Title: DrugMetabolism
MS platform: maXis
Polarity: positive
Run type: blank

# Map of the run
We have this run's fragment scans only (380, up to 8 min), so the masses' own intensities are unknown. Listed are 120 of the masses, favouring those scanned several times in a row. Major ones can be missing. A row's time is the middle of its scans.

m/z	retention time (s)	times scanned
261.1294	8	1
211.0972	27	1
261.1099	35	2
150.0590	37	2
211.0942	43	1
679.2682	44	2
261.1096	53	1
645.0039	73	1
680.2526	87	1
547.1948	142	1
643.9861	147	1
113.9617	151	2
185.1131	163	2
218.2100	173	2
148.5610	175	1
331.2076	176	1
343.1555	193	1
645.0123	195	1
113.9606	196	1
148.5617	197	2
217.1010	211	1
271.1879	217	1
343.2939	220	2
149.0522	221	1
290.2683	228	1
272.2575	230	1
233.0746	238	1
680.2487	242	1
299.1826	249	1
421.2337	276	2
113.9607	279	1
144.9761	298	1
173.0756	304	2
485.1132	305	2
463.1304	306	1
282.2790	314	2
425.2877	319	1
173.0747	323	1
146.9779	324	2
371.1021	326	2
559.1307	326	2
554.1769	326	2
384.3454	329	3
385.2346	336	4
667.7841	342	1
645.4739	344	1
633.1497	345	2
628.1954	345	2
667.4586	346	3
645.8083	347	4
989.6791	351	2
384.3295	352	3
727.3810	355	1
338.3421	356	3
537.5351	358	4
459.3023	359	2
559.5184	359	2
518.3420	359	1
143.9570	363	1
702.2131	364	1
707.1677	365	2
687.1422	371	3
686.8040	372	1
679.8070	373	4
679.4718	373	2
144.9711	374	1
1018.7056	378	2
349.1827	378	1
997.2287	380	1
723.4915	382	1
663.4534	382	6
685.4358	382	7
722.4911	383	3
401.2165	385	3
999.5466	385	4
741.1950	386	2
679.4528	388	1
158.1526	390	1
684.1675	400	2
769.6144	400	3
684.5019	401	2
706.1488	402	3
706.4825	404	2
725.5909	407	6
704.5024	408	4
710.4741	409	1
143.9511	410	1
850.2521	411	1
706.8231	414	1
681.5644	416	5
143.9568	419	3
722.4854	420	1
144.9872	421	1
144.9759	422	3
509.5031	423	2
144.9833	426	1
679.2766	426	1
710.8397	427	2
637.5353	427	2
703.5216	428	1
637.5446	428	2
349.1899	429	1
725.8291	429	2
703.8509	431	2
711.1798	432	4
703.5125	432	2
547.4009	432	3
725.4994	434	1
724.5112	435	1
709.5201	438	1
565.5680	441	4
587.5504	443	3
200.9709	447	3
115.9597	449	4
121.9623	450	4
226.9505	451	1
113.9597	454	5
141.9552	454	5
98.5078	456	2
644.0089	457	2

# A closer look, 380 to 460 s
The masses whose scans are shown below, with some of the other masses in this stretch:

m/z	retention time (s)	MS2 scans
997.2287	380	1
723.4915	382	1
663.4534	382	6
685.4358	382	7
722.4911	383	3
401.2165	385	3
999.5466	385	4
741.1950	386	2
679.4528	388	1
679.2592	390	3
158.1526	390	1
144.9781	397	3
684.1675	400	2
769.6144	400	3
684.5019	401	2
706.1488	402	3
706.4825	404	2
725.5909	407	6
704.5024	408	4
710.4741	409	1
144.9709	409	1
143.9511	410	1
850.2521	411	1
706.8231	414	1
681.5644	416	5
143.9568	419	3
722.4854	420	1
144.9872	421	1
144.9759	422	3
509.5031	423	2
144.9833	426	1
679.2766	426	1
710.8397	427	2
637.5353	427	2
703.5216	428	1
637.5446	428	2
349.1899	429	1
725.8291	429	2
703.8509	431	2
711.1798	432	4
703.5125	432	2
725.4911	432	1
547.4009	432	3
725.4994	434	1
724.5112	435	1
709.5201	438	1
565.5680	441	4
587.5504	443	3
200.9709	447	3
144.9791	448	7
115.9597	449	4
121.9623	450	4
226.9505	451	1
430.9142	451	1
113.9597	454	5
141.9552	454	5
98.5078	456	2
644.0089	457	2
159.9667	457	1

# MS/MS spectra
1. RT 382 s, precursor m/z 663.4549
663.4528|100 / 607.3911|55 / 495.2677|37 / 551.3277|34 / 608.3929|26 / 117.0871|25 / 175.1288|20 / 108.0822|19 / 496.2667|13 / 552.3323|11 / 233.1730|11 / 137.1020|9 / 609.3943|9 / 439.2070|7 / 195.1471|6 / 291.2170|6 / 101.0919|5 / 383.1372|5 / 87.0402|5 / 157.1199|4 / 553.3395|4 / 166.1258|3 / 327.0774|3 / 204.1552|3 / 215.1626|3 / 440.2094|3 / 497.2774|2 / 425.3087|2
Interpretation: Precursor loses C4H8 to 607.3911. Peaks explained: 607.3911 C38H56O4P+, 553.3395 C34H50O4P+, 551.3277 C34H48O4P+, 497.2774 C30H42O4P+, 495.2677 C30H40O4P+, 383.1372 C22H24O4P+. [M+H]+ of C42H63O4P; best candidate, uncertain: Tris(2,4-di-tert-butylphenyl)phosphate, CC(C)(C)c1ccc(OP(=O)(Oc2ccc(C(C)(C)C)cc2C(C)(C)C)Oc2ccc(C(C)(C)C)cc2C(C)(C)C)c(C(C)(C)C)c1. Estimated probability 0.57. Likely class: Organic phosphoric acids and derivatives.
Chance of each structure for C42H63O4P [M+H]+: Tris(2,4-di-tert-butylphenyl)phosphate, CC(C)(C)c1ccc(OP(=O)(Oc2ccc(C(C)(C)C)cc2C(C)(C)C)Oc2ccc(C(C)(C)C)cc2C(C)(C)C)c(C(C)(C)C)c1 57% | tris(2,6-ditert-butylphenyl) phosphate, CC(C)(C)c1cccc(C(C)(C)C)c1OP(=O)(Oc1c(C(C)(C)C)cccc1C(C)(C)C)Oc1c(C(C)(C)C)cccc1C(C)(C)C 5% | something else 38%

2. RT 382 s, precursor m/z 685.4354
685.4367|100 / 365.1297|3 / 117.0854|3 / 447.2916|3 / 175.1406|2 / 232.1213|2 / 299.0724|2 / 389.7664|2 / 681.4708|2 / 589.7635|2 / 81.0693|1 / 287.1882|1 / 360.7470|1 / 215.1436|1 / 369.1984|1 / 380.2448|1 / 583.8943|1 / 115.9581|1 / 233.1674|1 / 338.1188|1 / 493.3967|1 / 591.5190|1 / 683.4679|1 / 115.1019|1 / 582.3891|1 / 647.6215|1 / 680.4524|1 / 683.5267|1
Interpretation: Comes out with scan 1, and together they fit one molecule, C42H63O4P, as [M+H]+ there and [M+Na]+ here. The ion is then C42H63NaO4P+.

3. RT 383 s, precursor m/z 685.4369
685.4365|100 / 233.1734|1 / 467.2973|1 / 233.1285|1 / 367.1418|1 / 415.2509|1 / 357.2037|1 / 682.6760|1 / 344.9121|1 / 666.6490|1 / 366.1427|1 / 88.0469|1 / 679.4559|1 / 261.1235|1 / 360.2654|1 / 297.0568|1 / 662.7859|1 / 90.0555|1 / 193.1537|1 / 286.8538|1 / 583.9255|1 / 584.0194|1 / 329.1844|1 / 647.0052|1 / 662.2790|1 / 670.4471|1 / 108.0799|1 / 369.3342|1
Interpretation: Elutes with scan 1, and together they fit one molecule, C42H63O4P, as [M+H]+ there and [M+Na]+ here. The ion is then C42H63NaO4P+.

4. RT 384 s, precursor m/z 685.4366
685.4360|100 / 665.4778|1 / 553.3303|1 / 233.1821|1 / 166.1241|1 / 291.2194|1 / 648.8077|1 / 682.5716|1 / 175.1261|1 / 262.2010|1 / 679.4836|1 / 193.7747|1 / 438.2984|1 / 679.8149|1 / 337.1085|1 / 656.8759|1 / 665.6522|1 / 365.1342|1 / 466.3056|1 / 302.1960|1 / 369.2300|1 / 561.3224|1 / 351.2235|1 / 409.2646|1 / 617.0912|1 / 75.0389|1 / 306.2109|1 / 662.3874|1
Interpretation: Elutes with scan 1, and the two masses fit one molecule, C42H63O4P, as [M+H]+ there and [M+Na]+ here. So this ion is probably C42H63NaO4P+.

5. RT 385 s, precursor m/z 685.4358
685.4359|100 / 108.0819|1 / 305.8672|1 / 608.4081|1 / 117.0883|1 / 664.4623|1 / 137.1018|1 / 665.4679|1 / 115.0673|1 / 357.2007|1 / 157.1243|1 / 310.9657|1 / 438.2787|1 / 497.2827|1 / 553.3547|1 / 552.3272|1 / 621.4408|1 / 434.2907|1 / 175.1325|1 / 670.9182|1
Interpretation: Comes out with scan 1, and the two masses fit one molecule, C42H63O4P, as [M+H]+ there and [M+Na]+ here. That would make the ion C42H63NaO4P+.

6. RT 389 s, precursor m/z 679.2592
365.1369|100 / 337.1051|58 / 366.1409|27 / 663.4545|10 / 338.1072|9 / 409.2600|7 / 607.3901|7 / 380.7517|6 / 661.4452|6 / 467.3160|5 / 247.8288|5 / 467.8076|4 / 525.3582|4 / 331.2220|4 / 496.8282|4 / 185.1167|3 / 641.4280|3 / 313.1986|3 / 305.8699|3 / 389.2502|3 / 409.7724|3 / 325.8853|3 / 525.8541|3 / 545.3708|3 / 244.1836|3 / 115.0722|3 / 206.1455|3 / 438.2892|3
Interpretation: Ranked ion formulas (unconfirmed): C33H43O15+ 0.40.

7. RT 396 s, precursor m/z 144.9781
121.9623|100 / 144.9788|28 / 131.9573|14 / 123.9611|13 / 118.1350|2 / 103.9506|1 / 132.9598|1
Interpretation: Reads as inorganic or metal-containing ion. This scan alone may not settle the call. Estimated probability 0.63.

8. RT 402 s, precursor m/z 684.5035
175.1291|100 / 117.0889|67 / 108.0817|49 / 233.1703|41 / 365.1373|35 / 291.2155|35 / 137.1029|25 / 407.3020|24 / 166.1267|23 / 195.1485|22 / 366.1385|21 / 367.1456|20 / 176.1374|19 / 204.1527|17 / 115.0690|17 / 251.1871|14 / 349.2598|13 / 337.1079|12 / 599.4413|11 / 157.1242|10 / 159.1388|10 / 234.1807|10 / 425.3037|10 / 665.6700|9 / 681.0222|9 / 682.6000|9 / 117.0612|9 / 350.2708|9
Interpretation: Unassigned.

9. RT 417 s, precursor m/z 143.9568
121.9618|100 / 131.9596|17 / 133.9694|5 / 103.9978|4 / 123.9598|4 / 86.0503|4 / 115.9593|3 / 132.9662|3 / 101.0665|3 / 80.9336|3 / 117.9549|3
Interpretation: Reads as inorganic or metal-containing ion. This scan alone may not settle the call. Estimated probability 0.75.

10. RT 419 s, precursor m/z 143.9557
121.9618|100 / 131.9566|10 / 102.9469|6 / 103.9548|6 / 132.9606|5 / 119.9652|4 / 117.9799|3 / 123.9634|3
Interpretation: Reads as inorganic or metal-containing ion. Estimated probability 0.80.

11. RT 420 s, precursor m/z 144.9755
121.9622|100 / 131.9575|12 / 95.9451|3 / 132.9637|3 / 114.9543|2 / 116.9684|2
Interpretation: Reads as inorganic or metal-containing ion. This scan alone may not settle the call. Estimated probability 0.72.

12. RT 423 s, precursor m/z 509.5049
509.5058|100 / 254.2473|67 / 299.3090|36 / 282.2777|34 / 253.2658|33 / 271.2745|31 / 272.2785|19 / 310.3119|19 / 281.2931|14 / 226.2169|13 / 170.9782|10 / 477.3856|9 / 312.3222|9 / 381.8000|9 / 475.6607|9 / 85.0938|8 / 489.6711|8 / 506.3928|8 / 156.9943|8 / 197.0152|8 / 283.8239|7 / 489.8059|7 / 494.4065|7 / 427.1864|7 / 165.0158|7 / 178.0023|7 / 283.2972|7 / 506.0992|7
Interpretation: [M+H]+ of C32H64N2O2; probably N-[2-(tetradecanoylamino)ethyl]hexadecanamide, CCCCCCCCCCCCCCCC(=O)NCCNC(=O)CCCCCCCCCCCCC or a near isomer. Estimated probability 0.73. Likely class: Fatty Acyls. This scan alone may not settle the call.

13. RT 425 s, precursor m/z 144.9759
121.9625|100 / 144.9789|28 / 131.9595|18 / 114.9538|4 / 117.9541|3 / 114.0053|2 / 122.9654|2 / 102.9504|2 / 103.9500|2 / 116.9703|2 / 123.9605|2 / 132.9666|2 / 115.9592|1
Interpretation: Reads as inorganic or metal-containing ion. Estimated probability 0.80.

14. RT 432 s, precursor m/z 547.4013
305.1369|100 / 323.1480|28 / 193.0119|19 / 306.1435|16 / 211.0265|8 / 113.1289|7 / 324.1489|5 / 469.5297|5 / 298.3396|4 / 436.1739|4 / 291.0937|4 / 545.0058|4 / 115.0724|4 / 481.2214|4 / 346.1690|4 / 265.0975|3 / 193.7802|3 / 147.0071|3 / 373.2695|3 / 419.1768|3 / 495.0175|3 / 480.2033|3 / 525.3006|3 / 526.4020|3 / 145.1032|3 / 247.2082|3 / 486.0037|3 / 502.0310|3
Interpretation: Assigned product ions: 323.1480 C17H23O6+, 305.1369 C17H21O5+, 193.0119 C9H5O5+. Ion C33H55O6+, likely [M+H]+ of C33H54O6; structure open. Estimated probability 0.92. Likely class: Benzene and substituted derivatives.

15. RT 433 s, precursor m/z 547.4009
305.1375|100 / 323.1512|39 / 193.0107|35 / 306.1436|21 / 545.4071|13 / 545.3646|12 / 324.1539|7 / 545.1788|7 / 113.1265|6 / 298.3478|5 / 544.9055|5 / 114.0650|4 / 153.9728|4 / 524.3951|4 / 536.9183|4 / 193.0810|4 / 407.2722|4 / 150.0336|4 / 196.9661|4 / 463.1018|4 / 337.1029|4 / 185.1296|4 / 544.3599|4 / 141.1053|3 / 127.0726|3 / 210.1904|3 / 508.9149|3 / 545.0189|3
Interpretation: Ion C33H55O6+, likely [M+H]+ of C33H54O6; structure open. This scan alone may not settle the call. Estimated probability 0.81.
Chance of each structure for C33H54O6 [M+H]+: Tris(2-ethylhexyl)trimellitate, CCCCC(CC)COC(=O)c1ccc(C(=O)OCC(CC)CCCC)c(C(=O)OCC(CC)CCCC)c1 38% | trioctyl benzene-1,2,4-tricarboxylate, CCCCCCCCOC(=O)c1ccc(C(=O)OCCCCCCCC)c(C(=O)OCCCCCCCC)c1 21% | trioctan-2-yl benzene-1,2,4-tricarboxylate, CCCCCCC(C)OC(=O)c1ccc(C(=O)OC(C)CCCCCC)c(C(=O)OC(C)CCCCCC)c1 4% | something else 37%

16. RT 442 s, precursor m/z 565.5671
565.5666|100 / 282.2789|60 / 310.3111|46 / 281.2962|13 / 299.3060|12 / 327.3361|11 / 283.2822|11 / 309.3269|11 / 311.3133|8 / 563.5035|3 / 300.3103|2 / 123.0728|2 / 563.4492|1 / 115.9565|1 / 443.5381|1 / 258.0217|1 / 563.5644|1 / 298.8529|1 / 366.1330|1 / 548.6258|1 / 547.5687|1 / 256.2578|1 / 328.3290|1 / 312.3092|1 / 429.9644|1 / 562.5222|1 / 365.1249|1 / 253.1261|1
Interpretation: Fragment formulas: 327.3361 C20H43N2O+, 310.3111 C20H40NO+, 309.3269 C20H41N2+, 299.3060 C18H39N2O+, 282.2789 C18H36NO+, 281.2962 C18H37N2+. [M+H]+ of C36H72N2O2; probably N-[2-(hexadecanoylamino)ethyl]octadecanamide, CCCCCCCCCCCCCCCCCC(=O)NCCNC(=O)CCCCCCCCCCCCCCC or a near isomer. Estimated probability 0.72.

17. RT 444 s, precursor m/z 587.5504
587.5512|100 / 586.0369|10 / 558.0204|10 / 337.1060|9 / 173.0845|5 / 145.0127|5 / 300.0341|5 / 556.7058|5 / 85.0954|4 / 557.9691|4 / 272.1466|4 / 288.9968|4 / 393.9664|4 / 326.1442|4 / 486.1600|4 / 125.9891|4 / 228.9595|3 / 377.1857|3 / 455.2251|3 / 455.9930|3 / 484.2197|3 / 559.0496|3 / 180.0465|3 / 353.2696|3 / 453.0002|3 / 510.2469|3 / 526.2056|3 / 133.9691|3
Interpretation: Comes out with scan 16, and the two masses fit one molecule, C36H72N2O2, as [M+H]+ there and [M+Na]+ here. That would make the ion C36H72N2NaO2+.

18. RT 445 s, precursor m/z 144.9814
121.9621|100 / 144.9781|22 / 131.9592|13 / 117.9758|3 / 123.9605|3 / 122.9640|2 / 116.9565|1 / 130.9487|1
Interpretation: Reads as inorganic or metal-containing ion. Estimated probability 0.80.

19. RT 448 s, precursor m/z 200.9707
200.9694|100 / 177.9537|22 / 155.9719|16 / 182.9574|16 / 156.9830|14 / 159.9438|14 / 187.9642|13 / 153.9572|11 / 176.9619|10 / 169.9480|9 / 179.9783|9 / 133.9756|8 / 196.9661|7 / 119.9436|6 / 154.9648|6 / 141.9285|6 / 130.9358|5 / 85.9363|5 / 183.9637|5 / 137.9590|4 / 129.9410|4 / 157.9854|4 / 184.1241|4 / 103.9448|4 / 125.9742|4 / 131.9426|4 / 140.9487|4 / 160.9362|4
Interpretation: Reads as inorganic or metal-containing ion. This scan alone may not settle the call. Estimated probability 0.78.

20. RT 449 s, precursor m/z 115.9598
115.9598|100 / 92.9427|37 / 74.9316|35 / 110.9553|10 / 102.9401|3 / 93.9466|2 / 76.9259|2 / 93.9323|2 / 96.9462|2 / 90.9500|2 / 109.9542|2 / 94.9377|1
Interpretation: Reads as inorganic or metal-containing ion. Estimated probability 0.80.

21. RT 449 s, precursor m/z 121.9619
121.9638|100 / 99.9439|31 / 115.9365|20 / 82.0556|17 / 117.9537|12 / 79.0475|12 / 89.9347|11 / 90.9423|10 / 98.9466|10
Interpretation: Reads as inorganic or metal-containing ion. This scan alone may not settle the call. Estimated probability 0.78.

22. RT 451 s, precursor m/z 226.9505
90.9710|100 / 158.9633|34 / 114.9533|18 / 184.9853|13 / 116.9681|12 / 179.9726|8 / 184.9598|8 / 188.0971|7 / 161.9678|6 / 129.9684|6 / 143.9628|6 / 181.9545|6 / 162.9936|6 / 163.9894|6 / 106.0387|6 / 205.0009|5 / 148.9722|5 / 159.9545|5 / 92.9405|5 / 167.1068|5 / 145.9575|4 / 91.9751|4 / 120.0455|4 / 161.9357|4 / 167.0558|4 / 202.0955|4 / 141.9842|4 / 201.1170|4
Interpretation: Reads as salt cluster ion. This scan alone may not settle the call. Estimated probability 0.95.

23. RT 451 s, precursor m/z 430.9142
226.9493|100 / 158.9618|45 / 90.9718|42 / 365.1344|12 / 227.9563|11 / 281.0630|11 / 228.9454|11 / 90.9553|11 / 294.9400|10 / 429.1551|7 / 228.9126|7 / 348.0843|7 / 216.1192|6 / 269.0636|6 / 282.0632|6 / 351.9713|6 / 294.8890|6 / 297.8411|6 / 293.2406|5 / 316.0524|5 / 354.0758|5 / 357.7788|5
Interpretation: Reads as salt cluster ion. Estimated probability 0.80.

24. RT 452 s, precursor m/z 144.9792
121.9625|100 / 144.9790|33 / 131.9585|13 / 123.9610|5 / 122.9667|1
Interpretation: Reads as inorganic or metal-containing ion. This scan alone may not settle the call. Estimated probability 0.75.

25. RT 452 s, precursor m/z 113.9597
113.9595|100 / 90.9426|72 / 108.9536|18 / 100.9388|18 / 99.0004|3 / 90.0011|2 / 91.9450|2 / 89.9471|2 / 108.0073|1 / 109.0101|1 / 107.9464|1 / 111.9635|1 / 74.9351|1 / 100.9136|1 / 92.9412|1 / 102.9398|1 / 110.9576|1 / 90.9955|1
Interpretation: Reads as inorganic or metal-containing ion. Estimated probability 0.80.

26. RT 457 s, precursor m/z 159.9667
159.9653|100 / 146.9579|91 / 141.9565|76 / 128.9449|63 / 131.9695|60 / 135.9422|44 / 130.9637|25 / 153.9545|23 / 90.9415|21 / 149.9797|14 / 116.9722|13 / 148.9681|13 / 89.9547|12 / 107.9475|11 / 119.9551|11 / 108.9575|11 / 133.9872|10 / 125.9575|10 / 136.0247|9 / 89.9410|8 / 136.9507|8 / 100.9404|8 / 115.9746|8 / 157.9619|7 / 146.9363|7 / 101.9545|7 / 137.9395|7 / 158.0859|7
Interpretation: Reads as inorganic or metal-containing ion. Estimated probability 0.80.

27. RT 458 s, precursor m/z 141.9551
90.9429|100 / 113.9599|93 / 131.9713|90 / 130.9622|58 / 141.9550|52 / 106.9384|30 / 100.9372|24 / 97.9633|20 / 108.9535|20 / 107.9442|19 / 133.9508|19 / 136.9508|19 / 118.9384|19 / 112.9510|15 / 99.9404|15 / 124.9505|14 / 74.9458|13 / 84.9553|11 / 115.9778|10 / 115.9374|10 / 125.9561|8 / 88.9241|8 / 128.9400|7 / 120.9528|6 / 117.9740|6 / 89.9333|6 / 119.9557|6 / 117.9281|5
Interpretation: Reads as inorganic or metal-containing ion. Estimated probability 0.80.

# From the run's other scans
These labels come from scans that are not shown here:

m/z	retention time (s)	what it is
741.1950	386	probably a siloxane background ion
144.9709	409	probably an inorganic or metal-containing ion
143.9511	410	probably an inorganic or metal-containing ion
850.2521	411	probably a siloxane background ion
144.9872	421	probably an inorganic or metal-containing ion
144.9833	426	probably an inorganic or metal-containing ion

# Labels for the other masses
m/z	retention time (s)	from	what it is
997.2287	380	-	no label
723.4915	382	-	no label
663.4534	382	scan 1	tentatively Tris(2,4-di-tert-butylphenyl)phosphate, C42H63O4P [M+H]+, usually a lab contaminant
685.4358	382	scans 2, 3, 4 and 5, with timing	probably [M+Na]+ of the molecule that gives 663.4534 (tentatively Tris(2,4-di-tert-butylphenyl)phosphate), usually a lab contaminant
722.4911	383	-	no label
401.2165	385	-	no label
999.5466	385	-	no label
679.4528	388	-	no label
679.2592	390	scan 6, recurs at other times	no label (perhaps background, or a peak's tail)
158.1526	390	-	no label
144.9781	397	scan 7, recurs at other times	probably an inorganic or metal-containing ion (perhaps background, or a peak's tail)
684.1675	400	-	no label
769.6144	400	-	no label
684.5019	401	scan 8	no label
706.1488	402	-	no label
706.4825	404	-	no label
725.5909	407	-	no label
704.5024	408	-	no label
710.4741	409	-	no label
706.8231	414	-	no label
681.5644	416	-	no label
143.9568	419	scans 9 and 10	probably an inorganic or metal-containing ion
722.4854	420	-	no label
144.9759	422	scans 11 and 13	probably an inorganic or metal-containing ion
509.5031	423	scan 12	likely N-[2-(tetradecanoylamino)ethyl]hexadecanamide or an isomer, C32H64N2O2 [M+H]+, usually a lab contaminant
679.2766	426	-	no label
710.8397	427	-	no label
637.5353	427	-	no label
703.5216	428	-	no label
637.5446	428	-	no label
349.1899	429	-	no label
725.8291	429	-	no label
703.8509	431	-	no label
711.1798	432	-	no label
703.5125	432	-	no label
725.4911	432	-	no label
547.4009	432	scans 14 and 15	probably C33H54O6 [M+H]+
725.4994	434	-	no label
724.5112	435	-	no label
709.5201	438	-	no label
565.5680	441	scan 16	likely N-[2-(hexadecanoylamino)ethyl]octadecanamide or an isomer, C36H72N2O2 [M+H]+, usually a lab contaminant
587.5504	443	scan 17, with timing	probably [M+Na]+ of the molecule that gives 565.5680 (likely N-[2-(hexadecanoylamino)ethyl]octadecanamide or an isomer), usually a lab contaminant
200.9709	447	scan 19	probably an inorganic or metal-containing ion
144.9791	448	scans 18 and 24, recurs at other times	probably an inorganic or metal-containing ion (perhaps background, or a peak's tail)
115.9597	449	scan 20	probably an inorganic or metal-containing ion
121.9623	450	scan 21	probably an inorganic or metal-containing ion
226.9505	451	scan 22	probably a salt cluster ion
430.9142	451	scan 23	probably a salt cluster ion
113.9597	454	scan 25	probably an inorganic or metal-containing ion
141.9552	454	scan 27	probably an inorganic or metal-containing ion
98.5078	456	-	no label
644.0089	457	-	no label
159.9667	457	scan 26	probably an inorganic or metal-containing ion

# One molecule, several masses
- At 382 s, 2 masses probably come from one molecule, tentatively Tris(2,4-di-tert-butylphenyl)phosphate (C42H63O4P), usually a lab contaminant: 663.4534 [M+H]+ and 685.4358 [M+Na]+.
- At 441 s, 2 masses probably come from one molecule, likely N-[2-(hexadecanoylamino)ethyl]octadecanamide or an isomer (C36H72N2O2), usually a lab contaminant: 565.5680 [M+H]+ and 587.5504 [M+Na]+.